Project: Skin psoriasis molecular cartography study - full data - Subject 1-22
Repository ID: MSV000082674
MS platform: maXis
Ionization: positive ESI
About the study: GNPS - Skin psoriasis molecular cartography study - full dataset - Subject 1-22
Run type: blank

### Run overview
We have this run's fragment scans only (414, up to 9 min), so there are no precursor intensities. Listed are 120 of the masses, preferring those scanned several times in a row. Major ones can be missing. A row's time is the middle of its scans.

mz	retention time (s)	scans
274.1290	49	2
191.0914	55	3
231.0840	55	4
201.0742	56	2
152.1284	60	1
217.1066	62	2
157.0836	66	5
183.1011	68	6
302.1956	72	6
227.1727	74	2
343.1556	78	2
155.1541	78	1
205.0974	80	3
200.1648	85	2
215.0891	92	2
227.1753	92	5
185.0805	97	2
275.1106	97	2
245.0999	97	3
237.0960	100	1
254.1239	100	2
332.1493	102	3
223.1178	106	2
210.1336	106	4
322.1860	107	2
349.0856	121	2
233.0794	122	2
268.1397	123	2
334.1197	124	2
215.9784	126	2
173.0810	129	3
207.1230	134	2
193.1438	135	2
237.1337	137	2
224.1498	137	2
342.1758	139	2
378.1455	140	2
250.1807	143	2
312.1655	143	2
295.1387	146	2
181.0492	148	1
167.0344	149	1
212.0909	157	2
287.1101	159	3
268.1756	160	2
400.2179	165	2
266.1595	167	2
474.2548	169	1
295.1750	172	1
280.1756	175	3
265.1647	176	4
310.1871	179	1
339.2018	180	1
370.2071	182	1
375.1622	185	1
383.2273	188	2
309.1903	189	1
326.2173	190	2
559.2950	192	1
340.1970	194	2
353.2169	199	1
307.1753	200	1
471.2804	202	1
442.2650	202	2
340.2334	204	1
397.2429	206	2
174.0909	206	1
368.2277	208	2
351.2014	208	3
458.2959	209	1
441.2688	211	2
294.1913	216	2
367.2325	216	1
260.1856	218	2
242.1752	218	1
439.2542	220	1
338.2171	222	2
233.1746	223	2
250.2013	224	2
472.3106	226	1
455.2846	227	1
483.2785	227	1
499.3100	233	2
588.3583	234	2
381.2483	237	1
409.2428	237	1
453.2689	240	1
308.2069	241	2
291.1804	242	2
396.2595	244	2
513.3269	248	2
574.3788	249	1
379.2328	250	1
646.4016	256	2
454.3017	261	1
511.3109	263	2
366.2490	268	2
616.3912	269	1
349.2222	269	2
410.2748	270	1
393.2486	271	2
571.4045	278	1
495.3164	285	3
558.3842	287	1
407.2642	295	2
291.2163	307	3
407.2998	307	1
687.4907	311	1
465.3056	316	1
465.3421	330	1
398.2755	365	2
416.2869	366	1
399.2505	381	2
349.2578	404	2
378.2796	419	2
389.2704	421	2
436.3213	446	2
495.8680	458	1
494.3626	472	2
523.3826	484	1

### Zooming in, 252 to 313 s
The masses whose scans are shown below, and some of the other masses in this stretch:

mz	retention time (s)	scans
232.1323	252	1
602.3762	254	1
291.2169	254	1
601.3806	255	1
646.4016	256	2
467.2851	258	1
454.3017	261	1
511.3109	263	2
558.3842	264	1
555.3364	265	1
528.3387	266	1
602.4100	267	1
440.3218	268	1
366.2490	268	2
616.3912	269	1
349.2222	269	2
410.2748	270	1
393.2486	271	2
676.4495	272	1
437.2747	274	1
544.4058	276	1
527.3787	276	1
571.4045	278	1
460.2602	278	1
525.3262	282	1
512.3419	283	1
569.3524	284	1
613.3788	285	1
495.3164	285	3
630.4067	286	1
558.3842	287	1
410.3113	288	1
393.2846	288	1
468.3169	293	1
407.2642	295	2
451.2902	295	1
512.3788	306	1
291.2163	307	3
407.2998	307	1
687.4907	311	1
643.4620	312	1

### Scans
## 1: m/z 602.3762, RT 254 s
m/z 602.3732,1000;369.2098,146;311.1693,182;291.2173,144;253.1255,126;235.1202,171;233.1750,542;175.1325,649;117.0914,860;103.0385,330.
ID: Low-mass fragments fit 103.0385 C4H7O3+.

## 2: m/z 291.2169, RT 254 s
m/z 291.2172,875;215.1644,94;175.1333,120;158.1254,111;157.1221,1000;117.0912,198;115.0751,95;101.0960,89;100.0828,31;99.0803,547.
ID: Likely formula C15H30O5 ([M+H]+, ion C15H31O5+). Confidence 0.88.
Peak formulas, by exact mass: 291.2172 = C15H31O5+ precursor; 215.1644 = C12H23O3+ (loss of C3H8O2); 157.1221 = C9H17O2+; 117.0912 = C6H13O2+; 115.0751 = C6H11O2+; 101.0960 = C6H13O+; 99.0803 = C6H11O+

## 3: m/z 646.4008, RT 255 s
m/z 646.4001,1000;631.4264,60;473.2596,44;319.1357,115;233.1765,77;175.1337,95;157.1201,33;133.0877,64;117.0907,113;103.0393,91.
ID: Low-mass fragments fit 103.0393 C4H7O3+.

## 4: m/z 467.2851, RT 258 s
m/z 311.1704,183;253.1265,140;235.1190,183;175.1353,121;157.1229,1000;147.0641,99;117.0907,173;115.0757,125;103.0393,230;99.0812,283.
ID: Likely formula C22H42O10 ([M+H]+, ion C22H43O10+). Confidence 0.95.
Peak formulas, by exact mass: 311.1704 = C13H27O8+; 253.1265 = C10H21O7+; 235.1190 = C10H19O6+; 157.1229 = C9H17O2+; 147.0641 = C6H11O4+; 117.0907 = C6H13O2+; 115.0757 = C6H11O2+; 103.0393 = C4H7O3+; 99.0812 = C6H11O+

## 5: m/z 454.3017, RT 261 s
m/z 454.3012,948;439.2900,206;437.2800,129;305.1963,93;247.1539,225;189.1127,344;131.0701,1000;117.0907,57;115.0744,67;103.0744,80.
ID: Likely formula C21H40O9 ([M+NH4]+, ion C21H44NO9+). Confidence 0.86.
Peak formulas, by exact mass: 454.3012 = C21H44NO9+ precursor; 305.1963 = C15H29O6+; 247.1539 = C12H23O5+; 189.1127 = C9H17O4+; 131.0701 = C6H11O3+; 117.0907 = C6H13O2+; 115.0744 = C6H11O2+; 103.0744 = C5H11O2+

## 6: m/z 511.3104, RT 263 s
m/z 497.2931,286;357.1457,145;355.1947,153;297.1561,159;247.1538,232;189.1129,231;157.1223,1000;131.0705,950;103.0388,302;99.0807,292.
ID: Likely formula C24H46O11 ([M+H]+, ion C24H47O11+). Confidence 0.90.
Peak formulas, by exact mass: 497.2931 = C23H45O11+ (loss of CH2); 355.1947 = C15H31O9+; 297.1561 = C12H25O8+; 247.1538 = C12H23O5+; 189.1129 = C9H17O4+; 157.1223 = C9H17O2+; 131.0705 = C6H11O3+; 103.0388 = C4H7O3+; 99.0807 = C6H11O+

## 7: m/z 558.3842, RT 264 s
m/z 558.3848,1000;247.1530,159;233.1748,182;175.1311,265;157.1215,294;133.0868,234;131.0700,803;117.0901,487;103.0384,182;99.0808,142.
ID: Low-mass fragments fit 103.0384 C4H7O3+.

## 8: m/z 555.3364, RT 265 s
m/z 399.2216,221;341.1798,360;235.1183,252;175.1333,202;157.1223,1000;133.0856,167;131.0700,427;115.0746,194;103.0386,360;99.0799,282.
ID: Likely formula C26H50O12 ([M+H]+, ion C26H51O12+). Confidence 0.85.
Peak formulas, by exact mass: 399.2216 = C17H35O10+; 341.1798 = C14H29O9+; 235.1183 = C10H19O6+; 157.1223 = C9H17O2+; 133.0856 = C6H13O3+; 131.0700 = C6H11O3+; 115.0746 = C6H11O2+; 103.0386 = C4H7O3+; 99.0799 = C6H11O+

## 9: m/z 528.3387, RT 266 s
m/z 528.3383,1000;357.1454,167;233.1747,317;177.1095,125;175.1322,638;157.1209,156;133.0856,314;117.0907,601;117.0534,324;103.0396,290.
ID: Appears at about the same time as scan 6, and together they fit one molecule, C24H46O11, as [M+H]+ there and [M+NH4]+ here. That would make the ion C24H50NO11+.
Peak formulas, by exact mass: 528.3383 = C24H50NO11+ precursor; 233.1747 = C12H25O4+; 157.1209 = C9H17O2+; 133.0856 = C6H13O3+; 117.0907 = C6H13O2+; 117.0534 = C5H9O3+; 103.0396 = C4H7O3+

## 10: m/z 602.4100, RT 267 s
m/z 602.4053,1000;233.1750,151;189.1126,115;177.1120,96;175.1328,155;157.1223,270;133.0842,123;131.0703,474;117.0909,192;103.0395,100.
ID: Low-mass fragments fit 103.0395 C4H7O3+. Tentative formulas, best first: C28H60NO12+, score 0.13.

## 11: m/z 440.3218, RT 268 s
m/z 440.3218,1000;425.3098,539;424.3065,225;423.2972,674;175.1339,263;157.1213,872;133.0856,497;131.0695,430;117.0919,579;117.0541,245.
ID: Ion formula probably C21H46NO8+. This spectrum alone may not be enough to confirm it. Confidence 0.58.
Peak formulas, by exact mass: 440.3218 = C21H46NO8+ precursor; 423.2972 = C21H43O8+ (loss of NH3); 157.1213 = C9H17O2+; 133.0856 = C6H13O3+; 131.0695 = C6H11O3+; 117.0919 = C6H13O2+; 117.0541 = C5H9O3+

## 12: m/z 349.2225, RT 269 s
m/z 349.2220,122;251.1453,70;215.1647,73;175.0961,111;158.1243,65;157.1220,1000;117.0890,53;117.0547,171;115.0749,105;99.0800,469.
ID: Ion formula probably C17H33O7+. Confidence 0.69.
Peak formulas, by exact mass: 349.2220 = C17H33O7+ precursor; 215.1647 = C12H23O3+; 175.0961 = C8H15O4+; 157.1220 = C9H17O2+; 117.0547 = C5H9O3+; 115.0749 = C6H11O2+; 99.0800 = C6H11O+

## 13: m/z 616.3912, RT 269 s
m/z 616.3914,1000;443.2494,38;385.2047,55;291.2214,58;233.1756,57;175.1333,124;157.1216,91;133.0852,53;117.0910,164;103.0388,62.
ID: Low-mass fragments fit 103.0388 C4H7O3+.

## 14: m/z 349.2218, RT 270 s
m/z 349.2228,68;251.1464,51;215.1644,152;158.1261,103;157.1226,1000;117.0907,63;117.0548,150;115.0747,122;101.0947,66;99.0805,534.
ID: Ion formula probably C17H33O7+. Confidence 0.69.
Peak formulas, by exact mass: 349.2228 = C17H33O7+ precursor; 215.1644 = C12H23O3+; 157.1226 = C9H17O2+; 117.0907 = C6H13O2+; 117.0548 = C5H9O3+; 115.0747 = C6H11O2+; 99.0805 = C6H11O+

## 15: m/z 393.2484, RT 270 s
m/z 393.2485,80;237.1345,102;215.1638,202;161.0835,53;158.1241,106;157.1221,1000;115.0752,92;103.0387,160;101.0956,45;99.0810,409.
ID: Likely formula C19H36O8 ([M+H]+, ion C19H37O8+). Confidence 0.79.
Peak formulas, by exact mass: 393.2485 = C19H37O8+ precursor; 237.1345 = C10H21O6+; 215.1638 = C12H23O3+; 157.1221 = C9H17O2+; 115.0752 = C6H11O2+; 103.0387 = C4H7O3+; 101.0956 = C6H13O+; 99.0810 = C6H11O+

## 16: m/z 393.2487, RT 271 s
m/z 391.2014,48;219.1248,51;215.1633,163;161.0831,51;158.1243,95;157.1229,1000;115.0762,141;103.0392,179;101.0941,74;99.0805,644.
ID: Likely formula C19H36O8 ([M+H]+, ion C19H37O8+). Confidence 0.78.
Peak formulas, by exact mass: 215.1633 = C12H23O3+; 157.1229 = C9H17O2+; 115.0762 = C6H11O2+; 103.0392 = C4H7O3+; 99.0805 = C6H11O+

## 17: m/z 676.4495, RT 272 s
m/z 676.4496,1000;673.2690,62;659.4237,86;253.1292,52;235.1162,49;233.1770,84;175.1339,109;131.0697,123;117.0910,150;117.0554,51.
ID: Mass differences fit NH3 to 659.4237. Tentative formulas, best first: C37H62N3O8+, score 0.22.

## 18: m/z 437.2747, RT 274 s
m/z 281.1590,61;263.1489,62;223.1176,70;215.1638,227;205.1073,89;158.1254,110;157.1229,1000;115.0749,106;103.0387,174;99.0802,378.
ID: Likely formula C21H40O9 ([M+H]+, ion C21H41O9+). Confidence 0.87.
Possible structures for C21H40O9 [M+H]+ (probability): C=CCOCC(C)OCC(C)OCC(C)OCC(C)OCCOCCOCC(=O)O (in silico): 10%; other: 90%
Peak formulas, by exact mass: 281.1590 = C12H25O7+; 263.1489 = C12H23O6+; 223.1176 = C9H19O6+; 215.1638 = C12H23O3+; 205.1073 = C9H17O5+; 157.1229 = C9H17O2+; 115.0749 = C6H11O2+; 103.0387 = C4H7O3+; 99.0802 = C6H11O+

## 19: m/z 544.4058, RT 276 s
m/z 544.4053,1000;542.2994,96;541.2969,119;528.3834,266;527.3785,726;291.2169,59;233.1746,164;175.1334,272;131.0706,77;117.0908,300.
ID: The ion is C26H58NO10+. Another ion of the same compound would help confirm this. Confidence 0.93.
Peak formulas, by exact mass: 544.4053 = C26H58NO10+ precursor; 527.3785 = C26H55O10+ (loss of NH3); 291.2169 = C15H31O5+; 233.1746 = C12H25O4+; 131.0706 = C6H11O3+; 117.0908 = C6H13O2+

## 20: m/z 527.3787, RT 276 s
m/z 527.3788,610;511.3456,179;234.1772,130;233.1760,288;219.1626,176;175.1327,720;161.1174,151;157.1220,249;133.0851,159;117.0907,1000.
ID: Likely formula C26H54O10 ([M+H]+, ion C26H55O10+). Confidence 0.95. Class: Organooxygen compounds.
Peak formulas, by exact mass: 527.3788 = C26H55O10+ precursor; 511.3456 = C25H51O10+ (loss of CH4); 233.1760 = C12H25O4+; 161.1174 = C8H17O3+; 157.1220 = C9H17O2+; 133.0851 = C6H13O3+; 117.0907 = C6H13O2+

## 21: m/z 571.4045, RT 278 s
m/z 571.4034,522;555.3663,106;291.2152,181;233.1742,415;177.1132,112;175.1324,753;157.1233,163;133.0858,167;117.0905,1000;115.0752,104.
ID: Likely formula C28H58O11 ([M+H]+, ion C28H59O11+). Confidence 0.82.
Peak formulas, by exact mass: 571.4034 = C28H59O11+ precursor; 291.2152 = C15H31O5+; 233.1742 = C12H25O4+; 177.1132 = C8H17O4+; 157.1233 = C9H17O2+; 133.0858 = C6H13O3+; 117.0905 = C6H13O2+; 115.0752 = C6H11O2+

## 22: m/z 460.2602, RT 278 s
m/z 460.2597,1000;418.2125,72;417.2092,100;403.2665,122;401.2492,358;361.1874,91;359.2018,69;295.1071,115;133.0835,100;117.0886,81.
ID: Mass differences fit C3H6 to 418.2125.

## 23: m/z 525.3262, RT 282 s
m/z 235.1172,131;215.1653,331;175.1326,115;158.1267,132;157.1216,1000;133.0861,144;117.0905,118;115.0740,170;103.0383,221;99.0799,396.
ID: Likely formula C25H48O11 ([M+H]+, ion C25H49O11+). Confidence 0.95.
Peak formulas, by exact mass: 235.1172 = C10H19O6+; 215.1653 = C12H23O3+; 157.1216 = C9H17O2+; 133.0861 = C6H13O3+; 117.0905 = C6H13O2+; 115.0740 = C6H11O2+; 103.0383 = C4H7O3+; 99.0799 = C6H11O+

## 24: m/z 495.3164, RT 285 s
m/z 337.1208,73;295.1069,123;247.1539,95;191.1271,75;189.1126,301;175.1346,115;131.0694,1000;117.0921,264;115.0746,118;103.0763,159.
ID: Likely formula C24H46O10 ([M+H]+, ion C24H47O10+). This scan alone may not settle the call. Confidence 0.76.
Peak formulas, by exact mass: 247.1539 = C12H23O5+; 191.1271 = C9H19O4+; 189.1126 = C9H17O4+; 131.0694 = C6H11O3+; 117.0921 = C6H13O2+; 115.0746 = C6H11O2+; 103.0763 = C5H11O2+

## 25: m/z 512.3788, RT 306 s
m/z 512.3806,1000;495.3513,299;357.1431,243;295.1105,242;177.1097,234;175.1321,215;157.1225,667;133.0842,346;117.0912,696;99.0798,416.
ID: Mass differences fit NH3 to 495.3513.

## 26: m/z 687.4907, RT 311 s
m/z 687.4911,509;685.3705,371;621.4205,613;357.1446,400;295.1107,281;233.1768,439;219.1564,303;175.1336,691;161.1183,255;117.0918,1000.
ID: Low-mass fragments fit 117.0918 C6H13O2+.

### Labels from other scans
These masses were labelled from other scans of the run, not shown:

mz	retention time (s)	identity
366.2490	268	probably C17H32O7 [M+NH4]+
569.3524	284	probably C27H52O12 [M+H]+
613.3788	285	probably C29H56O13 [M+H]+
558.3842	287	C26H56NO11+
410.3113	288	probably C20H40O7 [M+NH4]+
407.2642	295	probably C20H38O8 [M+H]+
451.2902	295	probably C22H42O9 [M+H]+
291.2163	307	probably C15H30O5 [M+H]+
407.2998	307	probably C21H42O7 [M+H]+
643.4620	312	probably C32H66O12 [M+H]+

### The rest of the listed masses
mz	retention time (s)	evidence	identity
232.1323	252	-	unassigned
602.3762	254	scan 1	unassigned
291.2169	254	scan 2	probably C15H30O5 [M+H]+
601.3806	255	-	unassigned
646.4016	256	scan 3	unassigned
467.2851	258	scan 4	probably C22H42O10 [M+H]+
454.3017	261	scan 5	probably C21H40O9 [M+NH4]+
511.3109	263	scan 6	probably C24H46O11 [M+H]+
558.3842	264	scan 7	unassigned
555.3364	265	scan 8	probably C26H50O12 [M+H]+
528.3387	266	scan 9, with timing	probably [M+NH4]+ of the molecule that gives 511.3109 (C24H46O11)
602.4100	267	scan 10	unassigned
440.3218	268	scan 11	tentatively C21H46NO8+
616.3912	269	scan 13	unassigned
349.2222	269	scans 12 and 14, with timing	probably [M+H]+ of the molecule that gives 366.2490 (C17H32O7)
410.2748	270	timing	probably [M+NH4]+ of the molecule that gives 393.2486 (C19H36O8)
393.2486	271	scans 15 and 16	probably C19H36O8 [M+H]+
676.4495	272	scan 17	unassigned
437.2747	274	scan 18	probably C21H40O9 [M+H]+
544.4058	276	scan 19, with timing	probably [M+NH4]+ of the molecule that gives 527.3787 (C26H54O10)
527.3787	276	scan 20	probably C26H54O10 [M+H]+
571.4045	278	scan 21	probably C28H58O11 [M+H]+
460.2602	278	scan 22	unassigned
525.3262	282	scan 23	probably C25H48O11 [M+H]+
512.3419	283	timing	probably [M+NH4]+ of the molecule that gives 495.3164 (C24H46O10)
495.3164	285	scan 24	probably C24H46O10 [M+H]+
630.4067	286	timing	probably [M+NH4]+ of the molecule that gives 613.3788 (C29H56O13)
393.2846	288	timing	probably [M+H]+ of the molecule that gives 410.3113 (C20H40O7)
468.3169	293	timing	probably [M+NH4]+ of the molecule that gives 451.2902 (C22H42O9)
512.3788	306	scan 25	unassigned
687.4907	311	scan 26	unassigned

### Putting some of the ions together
- At 263 s, 2 masses probably come from one molecule, C24H46O11: 511.3109 [M+H]+ and 528.3387 [M+NH4]+.
- At 268 s, 2 masses probably come from one molecule, C17H32O7: 366.2490 [M+NH4]+ and 349.2222 [M+H]+.
- At 271 s, 2 masses probably come from one molecule, C19H36O8: 393.2486 [M+H]+ and 410.2748 [M+NH4]+.
- At 276 s, 2 masses probably come from one molecule, C26H54O10: 527.3787 [M+H]+ and 544.4058 [M+NH4]+.
- At 285 s, 2 masses probably come from one molecule, C29H56O13: 613.3788 [M+H]+ and 630.4067 [M+NH4]+.
- At 285 s, 2 masses probably come from one molecule, C24H46O10: 495.3164 [M+H]+ and 512.3419 [M+NH4]+.
- At 288 s, 2 masses probably come from one molecule, C20H40O7: 410.3113 [M+NH4]+ and 393.2846 [M+H]+.
- At 295 s, 2 masses probably come from one molecule, C22H42O9: 451.2902 [M+H]+ and 468.3169 [M+NH4]+.